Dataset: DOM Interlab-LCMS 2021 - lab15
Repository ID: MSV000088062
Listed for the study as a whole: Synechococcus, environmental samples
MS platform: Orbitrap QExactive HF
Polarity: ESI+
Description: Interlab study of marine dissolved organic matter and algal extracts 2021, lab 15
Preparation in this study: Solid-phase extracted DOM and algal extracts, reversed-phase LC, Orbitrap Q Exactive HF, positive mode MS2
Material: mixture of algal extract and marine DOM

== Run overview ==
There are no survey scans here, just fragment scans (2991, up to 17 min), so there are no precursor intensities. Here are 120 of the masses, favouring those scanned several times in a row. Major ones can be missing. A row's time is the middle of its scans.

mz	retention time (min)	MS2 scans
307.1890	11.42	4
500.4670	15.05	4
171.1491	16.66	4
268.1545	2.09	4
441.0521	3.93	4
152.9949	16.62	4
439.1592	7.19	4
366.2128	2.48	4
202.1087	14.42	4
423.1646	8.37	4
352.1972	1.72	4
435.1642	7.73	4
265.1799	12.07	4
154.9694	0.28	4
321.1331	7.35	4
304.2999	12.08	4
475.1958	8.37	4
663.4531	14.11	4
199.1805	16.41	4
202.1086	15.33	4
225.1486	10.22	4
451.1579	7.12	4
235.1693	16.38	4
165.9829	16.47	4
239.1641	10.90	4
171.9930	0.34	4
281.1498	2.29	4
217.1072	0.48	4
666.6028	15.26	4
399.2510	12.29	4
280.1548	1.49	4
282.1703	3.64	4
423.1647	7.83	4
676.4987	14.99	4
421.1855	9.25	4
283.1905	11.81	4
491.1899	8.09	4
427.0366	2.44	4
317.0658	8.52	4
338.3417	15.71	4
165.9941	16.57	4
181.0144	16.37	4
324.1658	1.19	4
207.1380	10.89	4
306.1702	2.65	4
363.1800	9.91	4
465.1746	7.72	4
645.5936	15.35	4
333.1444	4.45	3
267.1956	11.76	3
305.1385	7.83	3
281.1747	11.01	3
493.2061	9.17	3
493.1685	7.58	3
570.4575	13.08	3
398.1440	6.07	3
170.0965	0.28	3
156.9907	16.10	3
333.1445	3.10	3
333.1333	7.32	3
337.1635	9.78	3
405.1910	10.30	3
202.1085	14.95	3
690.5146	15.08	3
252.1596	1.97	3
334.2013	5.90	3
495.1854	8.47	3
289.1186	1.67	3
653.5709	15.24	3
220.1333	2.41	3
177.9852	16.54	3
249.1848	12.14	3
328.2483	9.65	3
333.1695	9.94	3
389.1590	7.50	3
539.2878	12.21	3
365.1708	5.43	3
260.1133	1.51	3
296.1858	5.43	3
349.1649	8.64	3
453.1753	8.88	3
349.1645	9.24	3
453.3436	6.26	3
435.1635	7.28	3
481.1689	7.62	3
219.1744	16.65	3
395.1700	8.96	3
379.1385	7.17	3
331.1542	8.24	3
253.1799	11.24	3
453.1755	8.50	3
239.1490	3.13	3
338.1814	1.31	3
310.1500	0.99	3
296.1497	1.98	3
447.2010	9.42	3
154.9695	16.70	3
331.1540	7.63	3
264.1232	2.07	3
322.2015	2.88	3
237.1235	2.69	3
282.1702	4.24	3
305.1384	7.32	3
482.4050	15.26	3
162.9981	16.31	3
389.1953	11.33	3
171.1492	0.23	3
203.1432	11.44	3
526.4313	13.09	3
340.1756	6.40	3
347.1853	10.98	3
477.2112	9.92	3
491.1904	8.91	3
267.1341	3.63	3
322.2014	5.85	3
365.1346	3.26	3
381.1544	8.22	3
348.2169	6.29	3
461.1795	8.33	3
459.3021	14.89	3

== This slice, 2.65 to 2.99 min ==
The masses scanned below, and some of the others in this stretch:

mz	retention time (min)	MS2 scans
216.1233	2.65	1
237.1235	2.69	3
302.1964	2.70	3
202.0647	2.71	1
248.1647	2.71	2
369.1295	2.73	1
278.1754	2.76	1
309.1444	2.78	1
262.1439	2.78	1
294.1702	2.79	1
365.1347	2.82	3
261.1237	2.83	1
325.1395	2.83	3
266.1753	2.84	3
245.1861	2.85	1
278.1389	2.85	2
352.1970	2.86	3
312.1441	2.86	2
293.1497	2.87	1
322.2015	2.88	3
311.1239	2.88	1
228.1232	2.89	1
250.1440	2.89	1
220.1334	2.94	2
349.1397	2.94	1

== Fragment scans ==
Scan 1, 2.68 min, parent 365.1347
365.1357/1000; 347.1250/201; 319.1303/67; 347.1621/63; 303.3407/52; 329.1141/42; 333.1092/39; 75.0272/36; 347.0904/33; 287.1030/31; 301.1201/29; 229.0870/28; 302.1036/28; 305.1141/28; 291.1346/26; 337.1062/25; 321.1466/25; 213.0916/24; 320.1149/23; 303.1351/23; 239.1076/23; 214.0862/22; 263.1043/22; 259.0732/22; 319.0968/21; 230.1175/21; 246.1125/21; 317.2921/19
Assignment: Tentative composition C17H21N2O7+. Confidence 0.54.
Assigned peaks: 365.1357 = C17H21N2O7+ precursor; 347.1250 = C17H19N2O6+ (H2O lost); 333.1092 = C16H17N2O6+ (CH4O lost); 329.1141 = C17H17N2O5+ (2 H2O lost); 321.1466 = C16H21N2O5+ (CO2 lost); 320.1149 = C16H18NO6+ (CH3NO lost); 319.1303 = C16H19N2O5+ (CH2O2 lost); 305.1141 = C15H17N2O5+ (C2H4O2 lost); 303.1351 = C16H19N2O4+ (CH2O3 lost); 302.1036 = C16H16NO5+ (CH5NO2 lost); 301.1201 = C16H17N2O4+ (CH2O2 + H2O lost); 291.1346 = C15H19N2O4+ (C2H2O3 lost); 287.1030 = C15H15N2O4+ (C2H6O3 lost); 263.1043 = C13H15N2O4+ (C4H6O3 lost); 259.0732 = C13H11N2O4+ (C4H10O3 lost); 246.1125 = C14H16NO3+ (C3H5NO4 lost); 239.1076 = C16H15O2+ (CH6N2O5 lost); 230.1175 = C14H16NO2+ (C3H5NO5 lost); 229.0870 = C14H13O3+ (C3H8N2O4 lost); 214.0862 = C13H12NO2+ (C4H9NO5 lost); 213.0916 = C14H13O2+ (C3H8N2O5 lost)
Ranked candidates for C17H20N2O7 [M+H]+: 0.42 CC1(C(=O)O)CCCC2(C)c3c(cc([N+](=O)[O-])c(O)c3[N+](=O)[O-])CCC12; 0.58 something else

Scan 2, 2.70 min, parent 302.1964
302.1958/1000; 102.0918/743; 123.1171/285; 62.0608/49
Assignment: Tentatively CC1(C)CC(OC(=O)CCC(=O)O)CC(C)(C)N1CCO (C15H27NO5, [M+H]+). Confidence 0.63.
Assigned peaks: 302.1958 = C15H28NO5+ precursor; 123.1171 = C9H15+ (C6H13NO5 lost); 102.0918 = C5H12NO+; 62.0608 = C2H8NO+
Ranked candidates for C15H27NO5 [M+H]+: 0.63 CC1(C)CC(OC(=O)CCC(=O)O)CC(C)(C)N1CCO; 0.05 CC1(C)CC(O)CC(C)(C)N1CCOC(=O)CCC(=O)O; 0.04 CCON1C(C)(C)CC(OC(=O)CCC(=O)O)CC1(C)C; 0.03 CC(O)N1C(C)(C)CC(OC(=O)CCC(=O)O)CC1(C)C; 0.25 something else

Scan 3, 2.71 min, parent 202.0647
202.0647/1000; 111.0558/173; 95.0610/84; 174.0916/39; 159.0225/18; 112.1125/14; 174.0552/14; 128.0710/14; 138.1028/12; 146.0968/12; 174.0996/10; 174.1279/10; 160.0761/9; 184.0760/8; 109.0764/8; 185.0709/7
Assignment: Tentative composition C7H12N3O2S+. The call may need more than this one scan. Confidence 0.65.
Assigned peaks: 202.0647 = C7H12N3O2S+ precursor; 159.0225 = C5H7N2O2S+ (C2H5N lost); 138.1028 = C7H12N3+ (O2S lost); 128.0710 = C6H10NO2+ (CH2N2S lost); 111.0558 = C5H7N2O+ (C2H5NOS lost); 109.0764 = C6H9N2+ (CH3NO2S lost); 95.0610 = C5H7N2+ (C2H5NO2S lost)

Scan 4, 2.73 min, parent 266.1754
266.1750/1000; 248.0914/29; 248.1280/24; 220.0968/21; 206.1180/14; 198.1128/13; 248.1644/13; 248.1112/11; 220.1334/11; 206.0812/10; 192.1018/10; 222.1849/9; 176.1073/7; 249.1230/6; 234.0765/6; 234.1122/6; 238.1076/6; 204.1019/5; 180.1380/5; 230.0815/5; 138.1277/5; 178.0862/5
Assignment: The ion is C15H24NO3+. This scan alone may not settle the call.

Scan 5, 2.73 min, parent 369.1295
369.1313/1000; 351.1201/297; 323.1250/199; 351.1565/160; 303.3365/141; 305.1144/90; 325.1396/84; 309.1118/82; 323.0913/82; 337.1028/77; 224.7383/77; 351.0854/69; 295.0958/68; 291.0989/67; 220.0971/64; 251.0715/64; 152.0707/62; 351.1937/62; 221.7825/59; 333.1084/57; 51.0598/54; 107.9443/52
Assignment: Losses from the precursor: H2O to 351.1201, CH2O2 to 323.1250, CH2O2 + H2O to 305.1144. Formula: undetermined. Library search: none.

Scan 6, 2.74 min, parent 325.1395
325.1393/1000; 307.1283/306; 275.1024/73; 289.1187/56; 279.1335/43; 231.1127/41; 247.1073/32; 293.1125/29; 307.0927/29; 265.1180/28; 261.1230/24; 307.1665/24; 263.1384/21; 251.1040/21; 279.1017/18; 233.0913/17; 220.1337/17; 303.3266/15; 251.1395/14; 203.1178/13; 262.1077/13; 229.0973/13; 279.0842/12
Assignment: Likely formula C15H20N2O6 ([M+H]+, ion C15H21N2O6+).

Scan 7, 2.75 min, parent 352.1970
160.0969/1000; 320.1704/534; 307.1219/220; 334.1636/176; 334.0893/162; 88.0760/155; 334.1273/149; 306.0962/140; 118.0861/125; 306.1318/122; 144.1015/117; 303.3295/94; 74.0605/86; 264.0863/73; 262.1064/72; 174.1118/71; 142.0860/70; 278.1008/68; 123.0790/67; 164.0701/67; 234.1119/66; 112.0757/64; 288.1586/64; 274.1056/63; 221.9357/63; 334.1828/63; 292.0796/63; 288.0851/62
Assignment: Tentative composition C15H30NO8+. Confidence 0.52.
Assigned peaks: 320.1704 = C14H26NO7+ (CH4O lost); 160.0969 = C7H14NO3+ (C8H16O5 lost); 144.1015 = C7H14NO2+; 142.0860 = C7H12NO2+; 118.0861 = C5H12NO2+; 112.0757 = C6H10NO+; 88.0760 = C4H10NO+; 74.0605 = C3H8NO+

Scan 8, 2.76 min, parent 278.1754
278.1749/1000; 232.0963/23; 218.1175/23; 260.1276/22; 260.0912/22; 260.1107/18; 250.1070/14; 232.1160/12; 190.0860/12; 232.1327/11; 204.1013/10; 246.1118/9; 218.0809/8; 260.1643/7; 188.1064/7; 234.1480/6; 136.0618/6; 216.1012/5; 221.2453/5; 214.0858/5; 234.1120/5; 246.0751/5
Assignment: Tentative composition C16H24NO3+.

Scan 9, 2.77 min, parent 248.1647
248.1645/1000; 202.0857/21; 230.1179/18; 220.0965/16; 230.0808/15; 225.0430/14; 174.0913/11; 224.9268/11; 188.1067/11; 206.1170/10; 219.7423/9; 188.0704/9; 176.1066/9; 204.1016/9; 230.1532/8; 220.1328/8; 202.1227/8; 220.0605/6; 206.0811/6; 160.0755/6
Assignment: The ion is C15H22NO2+. Another ion of the same compound would help confirm this.

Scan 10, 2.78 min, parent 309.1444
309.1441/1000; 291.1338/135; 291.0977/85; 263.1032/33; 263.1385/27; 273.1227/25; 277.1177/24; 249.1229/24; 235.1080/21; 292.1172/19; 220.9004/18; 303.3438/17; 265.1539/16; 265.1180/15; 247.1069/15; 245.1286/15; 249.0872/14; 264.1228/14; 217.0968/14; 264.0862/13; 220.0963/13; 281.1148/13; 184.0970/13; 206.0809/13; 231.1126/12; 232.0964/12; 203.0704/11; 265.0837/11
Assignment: The ion is C15H21N2O5+. This scan alone may not settle the call.

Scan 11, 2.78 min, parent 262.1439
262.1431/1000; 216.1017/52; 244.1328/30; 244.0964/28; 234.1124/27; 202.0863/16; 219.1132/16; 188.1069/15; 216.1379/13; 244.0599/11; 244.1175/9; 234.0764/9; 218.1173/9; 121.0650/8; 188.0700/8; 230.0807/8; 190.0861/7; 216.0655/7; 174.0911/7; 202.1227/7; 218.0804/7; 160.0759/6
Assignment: The ion is C15H20NO3+. Confidence 0.99.
Assigned peaks: 262.1431 = C15H20NO3+ precursor; 234.1124 = C13H16NO3+ (C2H4 lost); 218.1173 = C13H16NO2+ (C2H4O lost); 216.1017 = C13H14NO2+ (C2H6O lost); 202.1227 = C13H16NO+ (C2H4O2 lost); 202.0863 = C12H12NO2+ (C3H8O lost); 190.0861 = C11H12NO2+ (C4H8O lost); 188.1069 = C12H14NO+ (C3H6O2 lost); 174.0911 = C11H12NO+ (C4H8O2 lost); 160.0759 = C10H10NO+ (C5H10O2 lost); 121.0650 = C8H9O+ (C7H11NO2 lost)

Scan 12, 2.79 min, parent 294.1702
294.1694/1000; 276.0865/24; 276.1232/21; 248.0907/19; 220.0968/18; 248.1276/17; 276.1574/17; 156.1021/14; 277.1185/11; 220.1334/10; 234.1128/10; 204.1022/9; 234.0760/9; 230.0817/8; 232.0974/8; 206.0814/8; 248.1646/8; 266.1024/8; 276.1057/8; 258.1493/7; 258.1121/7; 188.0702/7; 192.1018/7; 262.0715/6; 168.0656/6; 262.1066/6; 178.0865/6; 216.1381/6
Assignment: Tentative composition C16H24NO4+. This scan alone may not settle the call.

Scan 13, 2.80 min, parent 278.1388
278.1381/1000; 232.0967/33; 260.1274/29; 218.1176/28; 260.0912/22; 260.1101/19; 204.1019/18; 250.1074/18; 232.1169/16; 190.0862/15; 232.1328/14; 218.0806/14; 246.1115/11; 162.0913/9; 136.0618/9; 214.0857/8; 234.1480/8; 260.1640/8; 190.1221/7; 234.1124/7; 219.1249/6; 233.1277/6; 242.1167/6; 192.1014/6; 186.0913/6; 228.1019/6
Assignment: Tentative composition C15H20NO4+. The call may need more than this one scan.

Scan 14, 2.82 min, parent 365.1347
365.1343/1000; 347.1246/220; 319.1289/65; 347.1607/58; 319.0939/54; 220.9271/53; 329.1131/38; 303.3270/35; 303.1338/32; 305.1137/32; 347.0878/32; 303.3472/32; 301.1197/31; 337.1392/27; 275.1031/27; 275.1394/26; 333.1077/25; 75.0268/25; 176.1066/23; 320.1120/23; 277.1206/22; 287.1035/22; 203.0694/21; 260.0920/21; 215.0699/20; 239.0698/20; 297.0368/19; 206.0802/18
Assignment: Tentative composition C17H21N2O7+. Confidence 0.64.
Assigned peaks: 365.1343 = C17H21N2O7+ precursor; 347.1246 = C17H19N2O6+ (H2O lost); 337.1392 = C16H21N2O6+ (CO lost); 329.1131 = C17H17N2O5+ (2 H2O lost); 319.1289 = C16H19N2O5+ (CH2O2 lost); 319.0939 = C15H15N2O6+ (C2H6O lost); 305.1137 = C15H17N2O5+ (C2H4O2 lost); 303.1338 = C16H19N2O4+ (CH2O3 lost); 301.1197 = C16H17N2O4+ (CH2O2 + H2O lost); 287.1035 = C15H15N2O4+ (C2H6O3 lost); 275.1394 = C15H19N2O3+ (C2H2O4 lost); 275.1031 = C14H15N2O4+ (C3H6O3 lost); 260.0920 = C14H14NO4+ (C3H7NO3 lost); 176.1066 = C11H14NO+ (C6H7NO6 lost)

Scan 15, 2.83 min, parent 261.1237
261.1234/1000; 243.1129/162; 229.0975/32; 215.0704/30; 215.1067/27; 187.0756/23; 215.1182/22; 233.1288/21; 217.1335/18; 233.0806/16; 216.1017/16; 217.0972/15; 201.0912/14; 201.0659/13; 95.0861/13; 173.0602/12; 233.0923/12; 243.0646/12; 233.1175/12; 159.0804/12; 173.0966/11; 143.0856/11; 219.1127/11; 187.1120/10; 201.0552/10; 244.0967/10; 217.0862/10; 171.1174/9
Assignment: The ion is C14H17N2O3+. Confidence 0.99.
Assigned peaks: 261.1234 = C14H17N2O3+ precursor; 244.0967 = C14H14NO3+ (NH3 lost); 243.1129 = C14H15N2O2+ (H2O lost); 233.1288 = C13H17N2O2+ (CO lost); 233.0923 = C12H13N2O3+ (C2H4 lost); 229.0975 = C13H13N2O2+ (CH4O lost); 219.1127 = C12H15N2O2+ (C2H2O lost); 217.1335 = C13H17N2O+ (CO2 lost); 217.0972 = C12H13N2O2+ (C2H4O lost); 217.0862 = C13H13O3+ (CH4N2 lost); 216.1017 = C13H14NO2+ (CH3NO lost); 215.1182 = C13H15N2O+ (CH2O2 lost); 215.0704 = C13H11O3+ (CH6N2 lost); 201.0912 = C13H13O2+ (CH4N2O lost); 201.0659 = C11H9N2O2+ (C3H8O lost); 201.0552 = C12H9O3+ (C2H8N2 lost); 187.1120 = C13H15O+ (CH2N2O2 lost); 187.0756 = C12H11O2+ (C2H6N2O lost); 173.0966 = C12H13O+ (C2H4N2O2 lost); 173.0602 = C11H9O2+ (C3H8N2O lost); 171.1174 = C13H15+ (CH2N2O3 lost); 159.0804 = C11H11O+ (C3H6N2O2 lost); 143.0856 = C11H11+ (C3H6N2O3 lost); 95.0861 = C7H11+ (C7H6N2O3 lost)

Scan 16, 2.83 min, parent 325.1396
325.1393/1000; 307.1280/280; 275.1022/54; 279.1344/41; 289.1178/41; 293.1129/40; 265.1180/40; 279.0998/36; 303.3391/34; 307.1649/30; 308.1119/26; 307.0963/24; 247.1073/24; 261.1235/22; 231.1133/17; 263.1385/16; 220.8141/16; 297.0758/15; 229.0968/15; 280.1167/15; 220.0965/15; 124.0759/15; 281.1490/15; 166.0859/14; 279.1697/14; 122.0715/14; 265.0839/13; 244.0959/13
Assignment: Likely formula C15H20N2O6 ([M+H]+, ion C15H21N2O6+).

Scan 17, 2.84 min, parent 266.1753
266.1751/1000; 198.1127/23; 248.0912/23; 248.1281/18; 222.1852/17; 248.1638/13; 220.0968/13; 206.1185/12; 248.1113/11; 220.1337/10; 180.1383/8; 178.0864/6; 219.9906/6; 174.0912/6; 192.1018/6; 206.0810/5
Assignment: Tentative composition C15H24NO3+.

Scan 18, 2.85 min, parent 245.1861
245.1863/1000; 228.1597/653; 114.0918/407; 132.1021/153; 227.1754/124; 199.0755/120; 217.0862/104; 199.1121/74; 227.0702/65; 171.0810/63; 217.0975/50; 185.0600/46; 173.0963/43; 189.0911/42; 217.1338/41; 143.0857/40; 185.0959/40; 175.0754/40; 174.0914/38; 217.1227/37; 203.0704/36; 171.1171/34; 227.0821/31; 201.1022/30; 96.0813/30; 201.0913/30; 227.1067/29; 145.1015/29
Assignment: Likely formula C12H24N2O3 ([M+H]+, ion C12H25N2O3+). Confidence 0.98.
Assigned peaks: 245.1863 = C12H25N2O3+ precursor; 228.1597 = C12H22NO3+ (NH3 lost); 227.1754 = C12H23N2O2+ (H2O lost); 145.1015 = C11H13+; 132.1021 = C6H14NO2+ (C6H11NO lost); 114.0918 = C6H12NO+ (C6H13NO2 lost); 96.0813 = C6H10N+ (C6H15NO3 lost)
Ranked candidates for C12H24N2O3 [M+H]+: 0.47 N-(6-aminohexanoyl)-6-aminohexanoic acid, NCCCCCC(=O)NCCCCCC(=O)O; 0.05 2-(6-aminohexanoylamino)-4-methylpentanoic acid, CC(C)CC(NC(=O)CCCCCN)C(=O)O; 0.48 something else

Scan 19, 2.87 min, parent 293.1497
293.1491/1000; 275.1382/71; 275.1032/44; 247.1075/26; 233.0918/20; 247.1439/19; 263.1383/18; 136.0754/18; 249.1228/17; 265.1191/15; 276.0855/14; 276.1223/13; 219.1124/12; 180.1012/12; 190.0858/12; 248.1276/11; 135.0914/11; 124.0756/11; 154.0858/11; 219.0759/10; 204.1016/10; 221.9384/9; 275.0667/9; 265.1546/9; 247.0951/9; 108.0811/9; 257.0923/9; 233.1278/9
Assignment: Losses from the precursor: CO to 265.1546, C2H4 to 265.1191. Small ions: 108.0811 C7H10N+. Formula: undetermined. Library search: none.

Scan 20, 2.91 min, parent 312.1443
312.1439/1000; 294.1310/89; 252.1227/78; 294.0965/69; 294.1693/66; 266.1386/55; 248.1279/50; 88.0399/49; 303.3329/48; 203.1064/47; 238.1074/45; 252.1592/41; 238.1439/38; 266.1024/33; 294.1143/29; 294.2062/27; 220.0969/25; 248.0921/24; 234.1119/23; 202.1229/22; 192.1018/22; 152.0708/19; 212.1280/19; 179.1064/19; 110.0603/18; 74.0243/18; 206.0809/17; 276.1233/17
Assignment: The ion is C15H22NO6+.

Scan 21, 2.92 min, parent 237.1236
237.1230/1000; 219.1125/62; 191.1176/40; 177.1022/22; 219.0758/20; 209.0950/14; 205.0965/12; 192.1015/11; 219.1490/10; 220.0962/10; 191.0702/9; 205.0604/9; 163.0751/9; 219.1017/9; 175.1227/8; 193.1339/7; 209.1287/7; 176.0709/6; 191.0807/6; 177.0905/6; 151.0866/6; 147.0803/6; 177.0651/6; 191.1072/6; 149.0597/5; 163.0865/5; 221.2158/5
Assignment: The ion is C12H17N2O3+.

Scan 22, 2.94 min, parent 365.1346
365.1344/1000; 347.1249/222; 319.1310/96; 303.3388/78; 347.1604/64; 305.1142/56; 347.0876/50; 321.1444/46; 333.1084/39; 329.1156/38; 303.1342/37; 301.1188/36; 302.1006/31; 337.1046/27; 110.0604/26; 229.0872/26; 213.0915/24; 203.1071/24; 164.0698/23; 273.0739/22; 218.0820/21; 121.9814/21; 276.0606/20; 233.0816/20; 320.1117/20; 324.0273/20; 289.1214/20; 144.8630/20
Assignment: Tentative composition C17H21N2O7+. This scan alone may not settle the call. Confidence 0.86.
Assigned peaks: 365.1344 = C17H21N2O7+ precursor; 347.1249 = C17H19N2O6+ (H2O lost); 337.1046 = C15H17N2O7+ (C2H4 lost); 333.1084 = C16H17N2O6+ (CH4O lost); 329.1156 = C17H17N2O5+ (2 H2O lost); 321.1444 = C16H21N2O5+ (CO2 lost); 319.1310 = C16H19N2O5+ (CH2O2 lost); 305.1142 = C15H17N2O5+ (C2H4O2 lost); 303.1342 = C16H19N2O4+ (CH2O3 lost); 301.1188 = C16H17N2O4+ (CH2O2 + H2O lost); 233.0816 = C13H13O4+ (C4H8N2O3 lost); 229.0872 = C14H13O3+ (C3H8N2O4 lost); 218.0820 = C12H12NO3+ (C5H9NO4 lost); 213.0915 = C14H13O2+ (C3H8N2O5 lost); 203.1071 = C13H15O2+ (C4H6N2O5 lost); 110.0604 = C6H8NO+

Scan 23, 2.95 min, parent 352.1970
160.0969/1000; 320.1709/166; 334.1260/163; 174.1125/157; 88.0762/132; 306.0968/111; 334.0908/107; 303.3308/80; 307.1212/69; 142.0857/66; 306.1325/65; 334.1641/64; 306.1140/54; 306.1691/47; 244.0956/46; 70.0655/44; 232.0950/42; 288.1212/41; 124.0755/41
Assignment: Tentative composition C15H30NO8+. Confidence 0.52.
Assigned peaks: 320.1709 = C14H26NO7+ (CH4O lost); 174.1125 = C8H16NO3+ (C7H14O5 lost); 160.0969 = C7H14NO3+ (C8H16O5 lost); 124.0755 = C7H10NO+; 88.0762 = C4H10NO+; 70.0655 = C4H8N+

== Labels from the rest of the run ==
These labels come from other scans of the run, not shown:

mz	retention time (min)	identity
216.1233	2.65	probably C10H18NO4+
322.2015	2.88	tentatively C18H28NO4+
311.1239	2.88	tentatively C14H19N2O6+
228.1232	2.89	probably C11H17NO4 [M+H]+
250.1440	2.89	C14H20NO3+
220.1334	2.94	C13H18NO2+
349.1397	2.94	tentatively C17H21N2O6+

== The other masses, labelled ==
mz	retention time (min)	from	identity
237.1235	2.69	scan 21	probably C12H17N2O3+
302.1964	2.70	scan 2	tentatively CC1(C)CC(OC(=O)CCC(=O)O)CC(C)(C)N1CCO, C15H27NO5 [M+H]+, usually a lab contaminant
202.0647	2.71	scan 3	tentatively C7H12N3O2S+
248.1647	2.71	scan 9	probably C15H22NO2+
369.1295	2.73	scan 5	unknown
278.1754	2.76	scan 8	tentatively C16H24NO3+
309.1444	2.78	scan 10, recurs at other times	probably C15H21N2O5+ (perhaps background, or a peak's tail)
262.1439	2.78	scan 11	C15H20NO3+
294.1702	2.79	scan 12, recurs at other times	tentatively C16H24NO4+ (perhaps background, or a peak's tail)
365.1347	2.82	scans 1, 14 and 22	tentatively C17H21N2O7+
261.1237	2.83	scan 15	C14H17N2O3+
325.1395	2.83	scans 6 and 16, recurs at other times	probably C15H20N2O6 [M+H]+ (perhaps background, or a peak's tail)
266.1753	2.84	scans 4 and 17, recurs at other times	probably C15H24NO3+ (perhaps background, or a peak's tail)
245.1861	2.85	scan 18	probably C12H24N2O3 [M+H]+
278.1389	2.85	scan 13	tentatively C15H20NO4+
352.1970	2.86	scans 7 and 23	tentatively C15H30NO8+
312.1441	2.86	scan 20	probably C15H22NO6+
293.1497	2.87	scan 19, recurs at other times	unknown (perhaps background, or a peak's tail)